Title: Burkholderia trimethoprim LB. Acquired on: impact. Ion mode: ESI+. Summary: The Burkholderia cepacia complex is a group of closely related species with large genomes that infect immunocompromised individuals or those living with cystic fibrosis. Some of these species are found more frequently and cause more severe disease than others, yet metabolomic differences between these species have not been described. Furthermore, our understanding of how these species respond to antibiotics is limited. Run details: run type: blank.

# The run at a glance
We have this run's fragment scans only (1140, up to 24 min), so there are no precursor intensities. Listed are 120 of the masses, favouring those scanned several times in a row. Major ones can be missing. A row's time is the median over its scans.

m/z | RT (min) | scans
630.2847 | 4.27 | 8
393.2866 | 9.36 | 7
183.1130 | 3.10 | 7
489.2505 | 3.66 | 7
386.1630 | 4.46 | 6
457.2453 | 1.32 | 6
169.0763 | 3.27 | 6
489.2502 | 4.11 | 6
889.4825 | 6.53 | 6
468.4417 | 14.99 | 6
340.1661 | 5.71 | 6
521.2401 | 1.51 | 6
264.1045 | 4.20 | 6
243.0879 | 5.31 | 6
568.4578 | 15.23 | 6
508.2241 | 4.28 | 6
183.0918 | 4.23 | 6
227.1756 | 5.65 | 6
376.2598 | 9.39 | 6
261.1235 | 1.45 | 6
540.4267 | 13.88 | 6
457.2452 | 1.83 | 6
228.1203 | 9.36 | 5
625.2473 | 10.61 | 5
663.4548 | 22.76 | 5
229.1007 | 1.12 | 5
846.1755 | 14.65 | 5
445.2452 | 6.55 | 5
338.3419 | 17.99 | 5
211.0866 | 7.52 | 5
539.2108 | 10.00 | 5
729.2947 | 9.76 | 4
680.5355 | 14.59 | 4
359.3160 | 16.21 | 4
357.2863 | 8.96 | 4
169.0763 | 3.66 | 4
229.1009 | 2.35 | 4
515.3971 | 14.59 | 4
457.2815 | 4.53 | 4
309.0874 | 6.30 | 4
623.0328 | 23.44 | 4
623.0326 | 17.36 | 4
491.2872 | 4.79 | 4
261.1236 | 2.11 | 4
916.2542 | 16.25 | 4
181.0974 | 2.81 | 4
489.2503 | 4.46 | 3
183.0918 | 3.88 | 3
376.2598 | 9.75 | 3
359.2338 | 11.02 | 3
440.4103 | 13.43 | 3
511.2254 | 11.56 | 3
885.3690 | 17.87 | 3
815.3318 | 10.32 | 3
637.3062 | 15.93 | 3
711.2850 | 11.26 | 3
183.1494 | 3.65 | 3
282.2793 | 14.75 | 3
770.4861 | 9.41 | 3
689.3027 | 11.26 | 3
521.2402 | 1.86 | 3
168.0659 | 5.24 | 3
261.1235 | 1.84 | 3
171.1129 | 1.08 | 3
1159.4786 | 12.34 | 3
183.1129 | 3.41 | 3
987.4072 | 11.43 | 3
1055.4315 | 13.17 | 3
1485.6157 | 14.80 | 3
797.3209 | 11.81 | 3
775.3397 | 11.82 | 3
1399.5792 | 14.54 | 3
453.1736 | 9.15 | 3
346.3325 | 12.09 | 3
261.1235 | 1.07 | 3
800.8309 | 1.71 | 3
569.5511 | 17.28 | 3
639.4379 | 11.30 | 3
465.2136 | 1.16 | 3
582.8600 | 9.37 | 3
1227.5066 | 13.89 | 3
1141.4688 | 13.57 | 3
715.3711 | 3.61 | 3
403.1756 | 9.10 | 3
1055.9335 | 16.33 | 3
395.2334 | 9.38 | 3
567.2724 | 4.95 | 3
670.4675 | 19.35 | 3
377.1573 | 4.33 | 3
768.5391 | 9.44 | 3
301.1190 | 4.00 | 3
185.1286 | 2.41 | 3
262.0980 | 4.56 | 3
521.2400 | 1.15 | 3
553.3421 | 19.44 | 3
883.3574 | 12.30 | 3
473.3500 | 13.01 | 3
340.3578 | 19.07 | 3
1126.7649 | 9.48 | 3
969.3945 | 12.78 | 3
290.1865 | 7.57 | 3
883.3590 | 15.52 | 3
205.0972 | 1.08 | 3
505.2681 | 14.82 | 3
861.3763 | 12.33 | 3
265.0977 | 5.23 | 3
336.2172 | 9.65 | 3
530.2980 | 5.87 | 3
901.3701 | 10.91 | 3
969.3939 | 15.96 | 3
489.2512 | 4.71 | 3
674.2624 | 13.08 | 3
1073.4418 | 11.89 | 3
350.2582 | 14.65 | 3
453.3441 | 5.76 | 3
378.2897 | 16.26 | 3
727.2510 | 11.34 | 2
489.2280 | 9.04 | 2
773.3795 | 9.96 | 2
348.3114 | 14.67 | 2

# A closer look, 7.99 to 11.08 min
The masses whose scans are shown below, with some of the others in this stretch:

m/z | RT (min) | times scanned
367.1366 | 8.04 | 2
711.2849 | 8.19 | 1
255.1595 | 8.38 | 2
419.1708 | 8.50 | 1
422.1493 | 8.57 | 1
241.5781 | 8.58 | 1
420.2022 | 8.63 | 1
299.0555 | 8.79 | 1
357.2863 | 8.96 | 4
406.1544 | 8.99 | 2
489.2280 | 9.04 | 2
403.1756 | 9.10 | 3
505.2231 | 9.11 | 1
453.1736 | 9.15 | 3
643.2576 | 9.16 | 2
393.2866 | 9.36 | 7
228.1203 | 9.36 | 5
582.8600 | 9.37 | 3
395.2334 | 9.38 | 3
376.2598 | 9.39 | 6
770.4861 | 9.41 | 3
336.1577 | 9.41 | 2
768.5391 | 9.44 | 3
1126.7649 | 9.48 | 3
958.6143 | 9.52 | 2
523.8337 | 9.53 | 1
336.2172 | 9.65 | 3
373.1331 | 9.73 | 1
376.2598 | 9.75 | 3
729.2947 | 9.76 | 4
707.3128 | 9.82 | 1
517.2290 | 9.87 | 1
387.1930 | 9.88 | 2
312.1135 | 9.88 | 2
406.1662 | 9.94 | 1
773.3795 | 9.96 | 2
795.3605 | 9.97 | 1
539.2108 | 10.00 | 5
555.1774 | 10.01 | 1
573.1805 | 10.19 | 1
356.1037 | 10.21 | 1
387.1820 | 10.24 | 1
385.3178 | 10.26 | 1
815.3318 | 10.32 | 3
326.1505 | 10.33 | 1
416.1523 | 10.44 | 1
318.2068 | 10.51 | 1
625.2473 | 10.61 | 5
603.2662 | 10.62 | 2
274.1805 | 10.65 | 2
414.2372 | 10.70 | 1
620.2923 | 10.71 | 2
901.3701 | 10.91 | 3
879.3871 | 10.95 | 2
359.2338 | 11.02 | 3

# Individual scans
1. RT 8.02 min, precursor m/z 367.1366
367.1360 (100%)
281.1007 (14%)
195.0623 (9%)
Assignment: The ion is C16H24NaO8+. Confidence 0.97.
Assigned peaks:
195.0623: C8H12NaO4+
281.1007: C14H17O6+
367.1360: precursor

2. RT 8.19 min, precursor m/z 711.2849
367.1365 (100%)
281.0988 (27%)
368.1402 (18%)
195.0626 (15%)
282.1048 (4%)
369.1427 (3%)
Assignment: Ion formula probably C32H48NaO16+. Confidence 0.80.
Assigned peaks:
195.0626: C8H12NaO4+
281.0988: C12H18NaO6+
367.1365: C16H24NaO8+

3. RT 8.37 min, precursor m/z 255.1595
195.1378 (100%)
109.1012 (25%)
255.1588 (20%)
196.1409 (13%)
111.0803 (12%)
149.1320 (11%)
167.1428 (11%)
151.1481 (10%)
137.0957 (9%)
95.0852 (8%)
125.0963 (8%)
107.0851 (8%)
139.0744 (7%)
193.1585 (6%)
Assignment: The ion is C14H23O4+. Confidence 0.99.
Assigned peaks:
95.0852: C7H11+
107.0851: C8H11+
109.1012: C8H13+
111.0803: C7H11O+
125.0963: C8H13O+
137.0957: C9H13O+
139.0744: C8H11O2+
149.1320: C11H17+
151.1481: C11H19+
167.1428: C11H19O+ (C3H4O3 lost)
193.1585: C13H21O+ (CH2O3 lost)
195.1378: C12H19O2+ (C2H4O2 lost)
255.1588: precursor

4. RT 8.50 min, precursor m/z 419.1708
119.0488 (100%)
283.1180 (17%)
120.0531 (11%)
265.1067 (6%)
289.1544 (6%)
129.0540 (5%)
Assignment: Ion C22H27O8+, likely [M+H]+ of C22H26O8; structure open. Confidence 0.92. Likely class: Benzene and substituted derivatives.
Assigned peaks:
119.0488: C8H7O+
129.0540: C6H9O3+
265.1067: C14H17O5+
283.1180: C14H19O6+

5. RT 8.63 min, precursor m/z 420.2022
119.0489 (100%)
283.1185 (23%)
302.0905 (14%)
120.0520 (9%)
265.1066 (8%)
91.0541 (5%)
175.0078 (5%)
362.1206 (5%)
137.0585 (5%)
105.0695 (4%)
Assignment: Ion C22H30NO7+, likely [M+NH4]+ of C22H26O7; structure open. Confidence 0.88.
Assigned peaks:
91.0541: C7H7+
105.0695: C8H9+
119.0489: C8H7O+
265.1066: C14H17O5+

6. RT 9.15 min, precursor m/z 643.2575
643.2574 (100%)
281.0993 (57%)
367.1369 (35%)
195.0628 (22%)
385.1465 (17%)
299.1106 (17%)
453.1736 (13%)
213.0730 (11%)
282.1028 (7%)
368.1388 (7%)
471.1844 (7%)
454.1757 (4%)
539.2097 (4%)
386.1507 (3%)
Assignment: Likely CC(O)CC(=O)OC(C)CC(=O)OC(C)CC(=O)OC(C)CC(=O)OC(C)CC(=O)OC(C)CC(=O)OC(C)CC(=O)O (C28H44O15, [M+Na]+). Confidence 0.80.
Possible structures for C28H44O15 [M+Na]+ (probability):
80% CC(O)CC(=O)OC(C)CC(=O)OC(C)CC(=O)OC(C)CC(=O)OC(C)CC(=O)OC(C)CC(=O)OC(C)CC(=O)O
20% something else
Assigned peaks:
195.0628: C8H12NaO4+
213.0730: C8H14NaO5+
281.0993: C12H18NaO6+
299.1106: C12H20NaO7+
367.1369: C16H24NaO8+
385.1465: C16H26NaO9+
539.2097: C24H36NaO12+
643.2574: precursor

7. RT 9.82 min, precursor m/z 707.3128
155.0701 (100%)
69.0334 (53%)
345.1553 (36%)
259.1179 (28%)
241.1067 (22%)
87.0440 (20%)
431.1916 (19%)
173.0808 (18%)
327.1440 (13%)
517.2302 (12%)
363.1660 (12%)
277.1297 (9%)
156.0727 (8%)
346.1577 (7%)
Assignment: Ion C32H51O17+, likely [M+H]+ of C32H50O17; structure open. Confidence 1.00.
Possible structures for C32H50O17 [M+H]+ (probability):
22% CC(O)CC(=O)OC(C)CC(=O)OC(C)CC(=O)OC(C)CC(=O)OC(C)CC(=O)OC(C)CC(=O)OC(C)CC(=O)OC(C)CC(=O)O (in silico)
78% something else
Assigned peaks:
69.0334: C4H5O+
87.0440: C4H7O2+
155.0701: C8H11O3+
173.0808: C8H13O4+
241.1067: C12H17O5+
259.1179: C12H19O6+
327.1440: C16H23O7+
345.1553: C16H25O8+
431.1916: C20H31O10+

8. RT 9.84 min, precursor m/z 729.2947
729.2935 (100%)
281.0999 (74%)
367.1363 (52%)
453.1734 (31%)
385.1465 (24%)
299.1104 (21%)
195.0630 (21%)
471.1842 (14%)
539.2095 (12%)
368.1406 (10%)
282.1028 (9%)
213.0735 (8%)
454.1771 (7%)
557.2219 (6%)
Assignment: Elutes with scan 7, and the two masses fit one molecule, C32H50O17, as [M+H]+ there and [M+Na]+ here. The ion is then C32H50NaO17+.
Possible structures for C32H50O17 [M+Na]+ (probability):
23% CC(O)CC(=O)OC(C)CC(=O)OC(C)CC(=O)OC(C)CC(=O)OC(C)CC(=O)OC(C)CC(=O)OC(C)CC(=O)OC(C)CC(=O)O (in silico)
77% something else
Assigned peaks:
195.0630: C8H12NaO4+
213.0735: C8H14NaO5+
281.0999: C12H18NaO6+
299.1104: C12H20NaO7+
367.1363: C16H24NaO8+
385.1465: C16H26NaO9+
453.1734: C20H30NaO10+
539.2095: C24H36NaO12+
729.2935: precursor

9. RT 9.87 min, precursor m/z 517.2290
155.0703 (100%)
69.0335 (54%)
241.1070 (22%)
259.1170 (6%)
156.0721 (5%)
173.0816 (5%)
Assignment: The ion is C24H37O12+. Confidence 0.94.
Assigned peaks:
69.0335: C4H5O+
155.0703: C8H11O3+
173.0816: C8H13O4+
241.1070: C12H17O5+
259.1170: C12H19O6+

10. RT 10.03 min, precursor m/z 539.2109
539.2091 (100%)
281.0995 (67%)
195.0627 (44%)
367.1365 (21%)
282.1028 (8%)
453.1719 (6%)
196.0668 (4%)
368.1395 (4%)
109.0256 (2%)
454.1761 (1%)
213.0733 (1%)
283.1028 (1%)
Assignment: The ion is C24H36NaO12+. Confidence 1.00.
Assigned peaks:
195.0627: C8H12NaO4+
281.0995: C12H18NaO6+
367.1365: C16H24NaO8+
453.1719: C20H30NaO10+ (C4H6O2 lost)
539.2091: precursor

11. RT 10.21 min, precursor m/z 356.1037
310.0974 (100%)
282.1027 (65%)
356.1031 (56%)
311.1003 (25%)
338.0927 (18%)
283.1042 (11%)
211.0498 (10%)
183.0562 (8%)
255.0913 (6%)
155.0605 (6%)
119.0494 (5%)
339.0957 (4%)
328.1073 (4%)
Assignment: Ion C21H14N3O3+, likely [M+H]+ of C21H13N3O3; structure open. Confidence 0.99.
Possible structures for C21H13N3O3 [M+H]+ (probability):
43% Pityriacitrin B, O=C(O)c1cc2c([nH]c3ccccc32)c(C(=O)c2c[nH]c3ccccc23)n1
10% O=C(O)c1cc2c([nH]c3ccccc32)c(=O)c(-c2c[nH]c3ccccc23)n1
47% something else
Assigned peaks:
119.0494: C8H7O+
155.0605: C10H7N2+
211.0498: C12H7N2O2+
255.0913: C18H11N2+
282.1027: C19H12N3+ (C2H2O3 lost)
310.0974: C20H12N3O+ (CH2O2 lost)
338.0927: C21H12N3O2+ (H2O lost)
356.1031: precursor

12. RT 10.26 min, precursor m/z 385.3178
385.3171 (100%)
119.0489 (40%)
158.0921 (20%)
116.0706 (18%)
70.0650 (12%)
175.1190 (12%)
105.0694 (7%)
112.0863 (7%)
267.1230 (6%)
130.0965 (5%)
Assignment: Ion C20H41N4O3+, likely [M+H]+ of C20H40N4O3; structure open. Confidence 0.97.
Possible structures for C20H40N4O3 [M+H]+ (probability):
17% C14:0 N-Acyl Arginine, CCCCCCCCCCCCCC(=O)NC(CCCN=C(N)N)C(=O)O
83% something else
Assigned peaks:
70.0650: C4H8N+
105.0694: C8H9+
112.0863: C5H10N3+
116.0706: C5H10NO2+
119.0489: C8H7O+
130.0965: C5H12N3O+
158.0921: C6H12N3O2+
175.1190: C6H15N4O2+
385.3171: precursor

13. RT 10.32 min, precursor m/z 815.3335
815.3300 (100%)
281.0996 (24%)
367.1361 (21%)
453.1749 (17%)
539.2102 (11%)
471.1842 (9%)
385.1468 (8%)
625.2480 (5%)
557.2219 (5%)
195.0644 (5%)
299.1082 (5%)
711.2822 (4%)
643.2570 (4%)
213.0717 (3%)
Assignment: Likely CC(O)CC(=O)OC(C)CC(=O)OC(C)CC(=O)OC(C)CC(=O)OC(C)CC(=O)OC(C)CC(=O)OC(C)CC(=O)OC(C)CC(=O)OC(C)CC(=O)O (C36H56O19, [M+Na]+). Confidence 0.79.
Possible structures for C36H56O19 [M+Na]+ (probability):
79% CC(O)CC(=O)OC(C)CC(=O)OC(C)CC(=O)OC(C)CC(=O)OC(C)CC(=O)OC(C)CC(=O)OC(C)CC(=O)OC(C)CC(=O)OC(C)CC(=O)O
21% something else
Assigned peaks:
195.0644: C10H11O4+
281.0996: C12H18NaO6+
367.1361: C16H24NaO8+
385.1468: C16H26NaO9+
453.1749: C22H29O10+
711.2822: C32H48NaO16+
815.3300: precursor

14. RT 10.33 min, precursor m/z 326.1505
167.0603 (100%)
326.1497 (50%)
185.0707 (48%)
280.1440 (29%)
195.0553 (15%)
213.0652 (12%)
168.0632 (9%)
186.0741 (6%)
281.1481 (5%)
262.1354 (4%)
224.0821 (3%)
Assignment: Ion C18H20N3O3+, likely [M+H]+ of C18H19N3O3; structure open. Confidence 0.99.
Possible structures for C18H19N3O3 [M+H]+ (probability):
12% CCC(C)C(NC(=O)c1cc2c(cn1)[nH]c1ccccc12)C(=O)O
9% CCC(C)C(NC(=O)c1nccc2c1[nH]c1ccccc12)C(=O)O (in silico)
5% CC(C)CC(NC(=O)c1cc2c(cn1)[nH]c1ccccc12)C(=O)O
74% something else
Assigned peaks:
167.0603: C11H7N2+
185.0707: C11H9N2O+
195.0553: C12H7N2O+
213.0652: C12H9N2O2+
280.1440: C17H18N3O+ (CH2O2 lost)
326.1497: precursor

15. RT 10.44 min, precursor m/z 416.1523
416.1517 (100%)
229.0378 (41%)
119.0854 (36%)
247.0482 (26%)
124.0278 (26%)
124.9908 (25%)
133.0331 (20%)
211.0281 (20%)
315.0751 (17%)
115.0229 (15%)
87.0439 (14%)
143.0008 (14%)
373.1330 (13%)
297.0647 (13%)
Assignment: By mass alone: 119.0854 C9H11+, 87.0439 C4H7O2+.

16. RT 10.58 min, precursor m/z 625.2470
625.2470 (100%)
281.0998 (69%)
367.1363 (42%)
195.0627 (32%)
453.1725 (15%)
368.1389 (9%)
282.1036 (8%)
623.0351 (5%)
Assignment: Tentatively CC1CC(=O)OC(C)CC(=O)OC(C)CC(=O)OC(C)CC(=O)OC(C)CC(=O)OC(C)CC(=O)OC(C)CC(=O)O1 (C28H42O14, [M+Na]+). Confidence 0.59.
Possible structures for C28H42O14 [M+Na]+ (probability):
59% CC1CC(=O)OC(C)CC(=O)OC(C)CC(=O)OC(C)CC(=O)OC(C)CC(=O)OC(C)CC(=O)OC(C)CC(=O)O1
6% CCC1OC(=O)C(CC)OC(=O)C(CC)OC(=O)C(CC)OC(=O)C(CC)OC(=O)C(CC)OC(=O)C(CC)OC1=O
35% something else
Assigned peaks:
195.0627: C8H12NaO4+
281.0998: C12H18NaO6+
367.1363: C16H24NaO8+
453.1725: C20H30NaO10+
625.2470: precursor

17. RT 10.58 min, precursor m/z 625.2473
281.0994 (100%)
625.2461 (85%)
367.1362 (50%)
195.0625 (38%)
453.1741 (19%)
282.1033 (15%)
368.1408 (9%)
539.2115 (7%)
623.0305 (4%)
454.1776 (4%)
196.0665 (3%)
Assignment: Tentatively CC1CC(=O)OC(C)CC(=O)OC(C)CC(=O)OC(C)CC(=O)OC(C)CC(=O)OC(C)CC(=O)OC(C)CC(=O)O1 (C28H42O14, [M+Na]+). Confidence 0.59.
Possible structures for C28H42O14 [M+Na]+ (probability):
59% CC1CC(=O)OC(C)CC(=O)OC(C)CC(=O)OC(C)CC(=O)OC(C)CC(=O)OC(C)CC(=O)OC(C)CC(=O)O1
6% CCC1OC(=O)C(CC)OC(=O)C(CC)OC(=O)C(CC)OC(=O)C(CC)OC(=O)C(CC)OC(=O)C(CC)OC1=O
35% something else
Assigned peaks:
195.0625: C8H12NaO4+
281.0994: C12H18NaO6+
367.1362: C16H24NaO8+
539.2115: C26H35O12+
625.2461: precursor

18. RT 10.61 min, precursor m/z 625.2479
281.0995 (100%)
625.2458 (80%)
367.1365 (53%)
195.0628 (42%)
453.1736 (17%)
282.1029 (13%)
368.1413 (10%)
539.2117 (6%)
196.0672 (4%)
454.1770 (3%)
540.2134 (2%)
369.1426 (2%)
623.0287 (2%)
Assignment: Tentatively CC1CC(=O)OC(C)CC(=O)OC(C)CC(=O)OC(C)CC(=O)OC(C)CC(=O)OC(C)CC(=O)OC(C)CC(=O)O1 (C28H42O14, [M+Na]+). Confidence 0.59.
Possible structures for C28H42O14 [M+Na]+ (probability):
59% CC1CC(=O)OC(C)CC(=O)OC(C)CC(=O)OC(C)CC(=O)OC(C)CC(=O)OC(C)CC(=O)OC(C)CC(=O)O1
6% CCC1OC(=O)C(CC)OC(=O)C(CC)OC(=O)C(CC)OC(=O)C(CC)OC(=O)C(CC)OC(=O)C(CC)OC1=O
35% something else
Assigned peaks:
195.0628: C8H12NaO4+
281.0995: C12H18NaO6+
367.1365: C16H24NaO8+
539.2117: C26H35O12+
625.2458: precursor

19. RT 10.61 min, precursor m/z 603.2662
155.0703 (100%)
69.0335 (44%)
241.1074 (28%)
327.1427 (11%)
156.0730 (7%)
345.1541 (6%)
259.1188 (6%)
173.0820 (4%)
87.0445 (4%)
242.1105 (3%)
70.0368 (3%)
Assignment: Comes out with scan 16, and the two masses fit one molecule, C28H42O14, as [M+Na]+ there and [M+H]+ here. The ion is then C28H43O14+.
Possible structures (probability):
49% CC1CC(=O)OC(C)CC(=O)OC(C)CC(=O)OC(C)CC(=O)OC(C)CC(=O)OC(C)CC(=O)OC(C)CC(=O)O1 as [M+H]+
12% CC(O)CC(=O)OC(C)CC(=O)OC(C)CC(=O)OC(C)CC(=O)OC(C)CC(=O)OC(C)CC(=O)OC(C)CC(=O)O as [M+H-H2O]+
39% something else
Assigned peaks:
69.0335: C4H5O+
155.0703: C8H11O3+
241.1074: C12H17O5+
327.1427: C16H23O7+
345.1541: C16H25O8+

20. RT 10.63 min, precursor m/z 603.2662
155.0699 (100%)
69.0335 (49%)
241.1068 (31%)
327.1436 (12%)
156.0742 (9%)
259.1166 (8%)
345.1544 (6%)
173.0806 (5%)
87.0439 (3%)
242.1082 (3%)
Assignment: Appears at about the same time as scan 16, and together they fit one molecule, C28H42O14, as [M+Na]+ there and [M+H]+ here. So this ion is probably C28H43O14+.
Possible structures (probability):
49% CC1CC(=O)OC(C)CC(=O)OC(C)CC(=O)OC(C)CC(=O)OC(C)CC(=O)OC(C)CC(=O)OC(C)CC(=O)O1 as [M+H]+
12% CC(O)CC(=O)OC(C)CC(=O)OC(C)CC(=O)OC(C)CC(=O)OC(C)CC(=O)OC(C)CC(=O)OC(C)CC(=O)O as [M+H-H2O]+
39% something else
Assigned peaks:
69.0335: C4H5O+
155.0699: C8H11O3+
173.0806: C8H13O4+
241.1068: C12H17O5+
259.1166: C12H19O6+
327.1436: C16H23O7+
345.1544: C16H25O8+

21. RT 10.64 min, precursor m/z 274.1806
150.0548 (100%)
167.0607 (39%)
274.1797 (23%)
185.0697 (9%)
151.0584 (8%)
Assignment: Ion C17H24NO2+, likely [M+H]+ of C17H23NO2; structure open. Confidence 0.87.
Possible structures for C17H23NO2 [M+H]+ (probability):
35% 7-Hydroxylbenzastatin J, CC(C)=CCCC(C)=CCc1cc(C(=O)O)ccc1N
65% something else
Assigned peaks:
150.0548: C8H8NO2+
274.1797: precursor

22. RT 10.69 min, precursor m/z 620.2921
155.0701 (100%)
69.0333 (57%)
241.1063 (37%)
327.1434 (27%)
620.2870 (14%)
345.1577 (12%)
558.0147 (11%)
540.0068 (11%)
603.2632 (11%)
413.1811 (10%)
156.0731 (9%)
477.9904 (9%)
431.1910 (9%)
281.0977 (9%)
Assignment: Tentatively CC1CC(=O)OC(C)CC(=O)OC(C)CC(=O)OC(C)CC(=O)OC(C)CC(=O)OC(C)CC(=O)OC(C)CC(=O)O1 (C28H42O14, [M+NH4]+). Confidence 0.63.
Possible structures for C28H42O14 [M+NH4]+ (probability):
63% CC1CC(=O)OC(C)CC(=O)OC(C)CC(=O)OC(C)CC(=O)OC(C)CC(=O)OC(C)CC(=O)OC(C)CC(=O)O1
37% something else
Assigned peaks:
69.0333: C4H5O+
155.0701: C8H11O3+
241.1063: C12H17O5+
327.1434: C16H23O7+
413.1811: C20H29O9+
431.1910: C20H31O10+
603.2632: C28H43O14+ (NH3 lost)
620.2870: precursor

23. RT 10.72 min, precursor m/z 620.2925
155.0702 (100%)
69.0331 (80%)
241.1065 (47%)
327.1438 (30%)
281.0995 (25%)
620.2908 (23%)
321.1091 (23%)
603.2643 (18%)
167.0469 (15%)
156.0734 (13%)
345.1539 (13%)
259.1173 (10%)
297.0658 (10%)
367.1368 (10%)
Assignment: Tentatively CC1CC(=O)OC(C)CC(=O)OC(C)CC(=O)OC(C)CC(=O)OC(C)CC(=O)OC(C)CC(=O)OC(C)CC(=O)O1 (C28H42O14, [M+NH4]+). Confidence 0.61.
Possible structures for C28H42O14 [M+NH4]+ (probability):
61% CC1CC(=O)OC(C)CC(=O)OC(C)CC(=O)OC(C)CC(=O)OC(C)CC(=O)OC(C)CC(=O)OC(C)CC(=O)O1
39% something else
Assigned peaks:
69.0331: C4H5O+
155.0702: C8H11O3+
241.1065: C12H17O5+
259.1173: C12H19O6+
327.1438: C16H23O7+
345.1539: C16H25O8+
603.2643: C28H43O14+ (NH3 lost)
620.2908: precursor

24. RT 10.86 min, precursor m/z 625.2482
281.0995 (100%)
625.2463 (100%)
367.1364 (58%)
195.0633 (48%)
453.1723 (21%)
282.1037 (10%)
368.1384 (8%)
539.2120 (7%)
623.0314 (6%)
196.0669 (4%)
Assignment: Tentatively CC1CC(=O)OC(C)CC(=O)OC(C)CC(=O)OC(C)CC(=O)OC(C)CC(=O)OC(C)CC(=O)OC(C)CC(=O)O1 (C28H42O14, [M+Na]+). Confidence 0.59. Likely class: Carboxylic acids and derivatives.
Possible structures for C28H42O14 [M+Na]+ (probability):
59% CC1CC(=O)OC(C)CC(=O)OC(C)CC(=O)OC(C)CC(=O)OC(C)CC(=O)OC(C)CC(=O)OC(C)CC(=O)O1
6% CCC1OC(=O)C(CC)OC(=O)C(CC)OC(=O)C(CC)OC(=O)C(CC)OC(=O)C(CC)OC(=O)C(CC)OC1=O
35% something else
Assigned peaks:
195.0633: C8H12NaO4+
281.0995: C12H18NaO6+
367.1364: C16H24NaO8+
453.1723: C20H30NaO10+
539.2120: C26H35O12+
625.2463: precursor

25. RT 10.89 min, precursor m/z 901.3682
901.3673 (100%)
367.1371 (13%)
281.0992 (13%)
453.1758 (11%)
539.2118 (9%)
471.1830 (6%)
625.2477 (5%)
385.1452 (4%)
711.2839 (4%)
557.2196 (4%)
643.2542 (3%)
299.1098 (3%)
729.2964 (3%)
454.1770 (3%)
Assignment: Likely CC(O)CC(=O)OC(C)CC(=O)OC(C)CC(=O)OC(C)CC(=O)OC(C)CC(=O)OC(C)CC(=O)OC(C)CC(=O)OC(C)CC(=O)OC(C)CC(=O)OC(C)CC(=O)O (C40H62O21, [M+Na]+). Confidence 0.76.
Possible structures for C40H62O21 [M+Na]+ (probability):
76% CC(O)CC(=O)OC(C)CC(=O)OC(C)CC(=O)OC(C)CC(=O)OC(C)CC(=O)OC(C)CC(=O)OC(C)CC(=O)OC(C)CC(=O)OC(C)CC(=O)OC(C)CC(=O)O
24% something else
Assigned peaks:
281.0992: C12H18NaO6+
299.1098: C12H20NaO7+
385.1452: C16H26NaO9+
453.1758: C22H29O10+
471.1830: C20H32NaO11+
539.2118: C26H35O12+
557.2196: C24H38NaO13+
729.2964: C34H49O17+
901.3673: precursor

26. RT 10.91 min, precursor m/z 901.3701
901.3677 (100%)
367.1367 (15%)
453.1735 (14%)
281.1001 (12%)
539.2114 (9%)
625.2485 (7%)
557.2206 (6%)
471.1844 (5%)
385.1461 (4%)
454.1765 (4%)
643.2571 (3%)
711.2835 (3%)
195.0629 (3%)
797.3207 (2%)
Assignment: Likely CC(O)CC(=O)OC(C)CC(=O)OC(C)CC(=O)OC(C)CC(=O)OC(C)CC(=O)OC(C)CC(=O)OC(C)CC(=O)OC(C)CC(=O)OC(C)CC(=O)OC(C)CC(=O)O (C40H62O21, [M+Na]+). Confidence 0.76. Likely class: Carboxylic acids and derivatives.
Possible structures for C40H62O21 [M+Na]+ (probability):
76% CC(O)CC(=O)OC(C)CC(=O)OC(C)CC(=O)OC(C)CC(=O)OC(C)CC(=O)OC(C)CC(=O)OC(C)CC(=O)OC(C)CC(=O)OC(C)CC(=O)OC(C)CC(=O)O
24% something else
Assigned peaks:
195.0629: C8H12NaO4+
281.1001: C12H18NaO6+
367.1367: C16H24NaO8+
385.1461: C16H26NaO9+
539.2114: C26H35O12+
625.2485: C30H41O14+
901.3677: precursor

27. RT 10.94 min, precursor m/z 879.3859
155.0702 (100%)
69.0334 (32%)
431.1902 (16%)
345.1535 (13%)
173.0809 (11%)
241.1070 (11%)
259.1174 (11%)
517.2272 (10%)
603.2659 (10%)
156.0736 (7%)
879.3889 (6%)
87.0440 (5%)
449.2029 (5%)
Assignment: Appears at about the same time as scan 25, and together they fit one molecule, C40H62O21, as [M+Na]+ there and [M+H]+ here. Likely CC(O)CC(=O)OC(C)CC(=O)OC(C)CC(=O)OC(C)CC(=O)OC(C)CC(=O)OC(C)CC(=O)OC(C)CC(=O)OC(C)CC(=O)OC(C)CC(=O)OC(C)CC(=O)O (C40H62O21, [M+H]+). Confidence 0.75.
Possible structures for C40H62O21 [M+H]+ (probability):
75% CC(O)CC(=O)OC(C)CC(=O)OC(C)CC(=O)OC(C)CC(=O)OC(C)CC(=O)OC(C)CC(=O)OC(C)CC(=O)OC(C)CC(=O)OC(C)CC(=O)OC(C)CC(=O)O
25% something else
Assigned peaks:
69.0334: C4H5O+
87.0440: C4H7O2+
155.0702: C8H11O3+
173.0809: C8H13O4+
241.1070: C12H17O5+
259.1174: C12H19O6+
345.1535: C16H25O8+
431.1902: C20H31O10+
449.2029: C20H33O11+
517.2272: C24H37O12+
603.2659: C28H43O14+
879.3889: precursor

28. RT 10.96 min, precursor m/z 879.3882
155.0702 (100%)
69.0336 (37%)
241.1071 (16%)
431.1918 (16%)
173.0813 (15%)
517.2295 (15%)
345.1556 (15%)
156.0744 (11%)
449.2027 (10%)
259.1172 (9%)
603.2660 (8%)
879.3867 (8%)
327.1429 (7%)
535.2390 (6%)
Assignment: Comes out with scan 25, and the two masses fit one molecule, C40H62O21, as [M+Na]+ there and [M+H]+ here. Likely CC(O)CC(=O)OC(C)CC(=O)OC(C)CC(=O)OC(C)CC(=O)OC(C)CC(=O)OC(C)CC(=O)OC(C)CC(=O)OC(C)CC(=O)OC(C)CC(=O)OC(C)CC(=O)O (C40H62O21, [M+H]+). Confidence 0.75.
Possible structures for C40H62O21 [M+H]+ (probability):
75% CC(O)CC(=O)OC(C)CC(=O)OC(C)CC(=O)OC(C)CC(=O)OC(C)CC(=O)OC(C)CC(=O)OC(C)CC(=O)OC(C)CC(=O)OC(C)CC(=O)OC(C)CC(=O)O
25% something else
Assigned peaks:
69.0336: C4H5O+
155.0702: C8H11O3+
173.0813: C8H13O4+
241.1071: C12H17O5+
259.1172: C12H19O6+
327.1429: C16H23O7+
431.1918: C20H31O10+
449.2027: C20H33O11+
535.2390: C24H39O13+
603.2660: C28H43O14+
879.3867: precursor

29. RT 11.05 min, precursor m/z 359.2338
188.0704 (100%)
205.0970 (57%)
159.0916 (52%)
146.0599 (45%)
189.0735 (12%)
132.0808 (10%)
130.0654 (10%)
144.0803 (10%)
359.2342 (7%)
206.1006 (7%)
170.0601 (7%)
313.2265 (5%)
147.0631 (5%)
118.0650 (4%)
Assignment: Neutral formula C21H30N2O3 ([M+H]+); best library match C10:0 N-Acyl Tryptophan, SMILES CCCCCCCCCC(=O)NC(Cc1c[nH]c2ccccc12)C(=O)O. Isomers are not excluded.
Assigned peaks:
118.0650: C8H8N+
130.0654: C9H8N+ indolylmethyl (quinolinium)
132.0808: C9H10N+
144.0803: C10H10N+
146.0599: C9H8NO+
159.0916: C10H11N2+ tryptophan immonium
170.0601: C11H8NO+
188.0704: C11H10NO2+
205.0970: C11H13N2O2+
313.2265: C20H29N2O+ (CH2O2 lost)
359.2342: precursor

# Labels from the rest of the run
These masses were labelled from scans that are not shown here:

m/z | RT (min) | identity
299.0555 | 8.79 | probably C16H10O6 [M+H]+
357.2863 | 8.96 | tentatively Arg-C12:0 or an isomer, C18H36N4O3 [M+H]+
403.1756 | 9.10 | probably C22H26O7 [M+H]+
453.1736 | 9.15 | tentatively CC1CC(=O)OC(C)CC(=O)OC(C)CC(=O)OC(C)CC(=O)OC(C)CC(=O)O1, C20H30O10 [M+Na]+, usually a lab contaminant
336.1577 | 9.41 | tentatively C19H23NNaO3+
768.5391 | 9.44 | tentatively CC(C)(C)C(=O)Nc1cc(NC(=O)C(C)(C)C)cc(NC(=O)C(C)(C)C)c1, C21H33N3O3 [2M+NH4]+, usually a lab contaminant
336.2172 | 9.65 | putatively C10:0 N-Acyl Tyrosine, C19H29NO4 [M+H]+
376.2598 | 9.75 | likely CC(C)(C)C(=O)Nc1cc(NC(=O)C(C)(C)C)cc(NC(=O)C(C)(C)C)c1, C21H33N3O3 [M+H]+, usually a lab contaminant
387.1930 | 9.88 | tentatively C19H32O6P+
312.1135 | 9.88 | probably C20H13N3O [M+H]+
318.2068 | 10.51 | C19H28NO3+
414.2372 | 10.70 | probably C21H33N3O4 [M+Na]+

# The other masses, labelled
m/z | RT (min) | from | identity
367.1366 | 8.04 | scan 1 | C16H24NaO8+
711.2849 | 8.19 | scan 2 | tentatively C32H48NaO16+
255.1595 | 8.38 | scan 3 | C14H23O4+
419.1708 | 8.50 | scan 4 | probably C22H26O8 [M+H]+
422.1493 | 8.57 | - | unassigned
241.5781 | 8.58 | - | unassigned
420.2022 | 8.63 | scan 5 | probably C22H26O7 [M+NH4]+
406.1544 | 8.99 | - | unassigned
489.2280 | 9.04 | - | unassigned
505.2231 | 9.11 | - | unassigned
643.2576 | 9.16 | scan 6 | likely CC(O)CC(=O)OC(C)CC(=O)OC(C)CC(=O)OC(C)CC(=O)OC(C)CC(=O)OC(C)CC(=O)OC(C)CC(=O)O, C28H44O15 [M+Na]+, usually a lab contaminant
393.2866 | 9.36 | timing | probably [M+NH4]+ of the molecule that gives 768.5391 (C21H33N3O3), usually a lab contaminant
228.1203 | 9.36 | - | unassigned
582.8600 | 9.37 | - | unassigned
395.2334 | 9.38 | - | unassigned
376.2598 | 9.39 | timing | probably [M+H]+ of the molecule that gives 768.5391 (C21H33N3O3), usually a lab contaminant
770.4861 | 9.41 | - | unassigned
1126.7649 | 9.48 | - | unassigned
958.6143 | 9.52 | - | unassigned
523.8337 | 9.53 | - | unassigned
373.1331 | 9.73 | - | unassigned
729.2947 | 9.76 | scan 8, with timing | probably [M+Na]+ of the molecule that gives 707.3128 (C32H50O17)
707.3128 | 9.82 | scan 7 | probably C32H50O17 [M+H]+
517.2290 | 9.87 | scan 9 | C24H37O12+
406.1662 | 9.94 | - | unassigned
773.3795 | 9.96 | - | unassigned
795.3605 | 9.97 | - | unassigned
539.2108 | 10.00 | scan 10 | C24H36NaO12+
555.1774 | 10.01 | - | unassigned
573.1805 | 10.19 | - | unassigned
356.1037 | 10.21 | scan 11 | probably C21H13N3O3 [M+H]+
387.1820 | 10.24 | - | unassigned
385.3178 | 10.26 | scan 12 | probably C20H40N4O3 [M+H]+
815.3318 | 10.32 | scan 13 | likely CC(O)CC(=O)OC(C)CC(=O)OC(C)CC(=O)OC(C)CC(=O)OC(C)CC(=O)OC(C)CC(=O)OC(C)CC(=O)OC(C)CC(=O)OC(C)CC(=O)O, C36H56O19 [M+Na]+, usually a lab contaminant
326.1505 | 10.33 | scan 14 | probably C18H19N3O3 [M+H]+
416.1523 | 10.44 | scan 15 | unassigned
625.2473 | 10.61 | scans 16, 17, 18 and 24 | tentatively CC1CC(=O)OC(C)CC(=O)OC(C)CC(=O)OC(C)CC(=O)OC(C)CC(=O)OC(C)CC(=O)OC(C)CC(=O)O1, C28H42O14 [M+Na]+, usually a lab contaminant
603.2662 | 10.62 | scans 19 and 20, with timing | probably [M+H]+ of the molecule that gives 625.2473 (C28H42O14), usually a lab contaminant
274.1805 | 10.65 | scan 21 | probably C17H23NO2 [M+H]+
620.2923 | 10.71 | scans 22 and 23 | tentatively CC1CC(=O)OC(C)CC(=O)OC(C)CC(=O)OC(C)CC(=O)OC(C)CC(=O)OC(C)CC(=O)OC(C)CC(=O)O1, C28H42O14 [M+NH4]+, usually a lab contaminant
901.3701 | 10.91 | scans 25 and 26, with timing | probably [M+Na]+ of the molecule that gives 879.3871 (C40H62O21)
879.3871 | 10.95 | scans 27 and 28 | likely CC(O)CC(=O)OC(C)CC(=O)OC(C)CC(=O)OC(C)CC(=O)OC(C)CC(=O)OC(C)CC(=O)OC(C)CC(=O)OC(C)CC(=O)OC(C)CC(=O)OC(C)CC(=O)O, C40H62O21 [M+H]+
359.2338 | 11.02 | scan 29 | putatively C10:0 N-Acyl Tryptophan, C21H30N2O3 [M+H]+

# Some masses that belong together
- At 9.44 min, 3 masses probably come from one molecule, tentatively CC(C)(C)C(=O)Nc1cc(NC(=O)C(C)(C)C)cc(NC(=O)C(C)(C)C)c1 (C21H33N3O3), usually a lab contaminant: 768.5391 [2M+NH4]+, 376.2598 [M+H]+ and 393.2866 [M+NH4]+.
- At 9.82 min, 2 masses probably come from one molecule, C32H50O17: 707.3128 [M+H]+ and 729.2947 [M+Na]+.
- At 10.61 min, 2 masses probably come from one molecule, tentatively CC1CC(=O)OC(C)CC(=O)OC(C)CC(=O)OC(C)CC(=O)OC(C)CC(=O)OC(C)CC(=O)OC(C)CC(=O)O1 (C28H42O14), usually a lab contaminant: 625.2473 [M+Na]+ and 603.2662 [M+H]+.
- At 10.95 min, 2 masses probably come from one molecule, likely CC(O)CC(=O)OC(C)CC(=O)OC(C)CC(=O)OC(C)CC(=O)OC(C)CC(=O)OC(C)CC(=O)OC(C)CC(=O)OC(C)CC(=O)OC(C)CC(=O)OC(C)CC(=O)O (C40H62O21): 879.3871 [M+H]+ and 901.3701 [M+Na]+.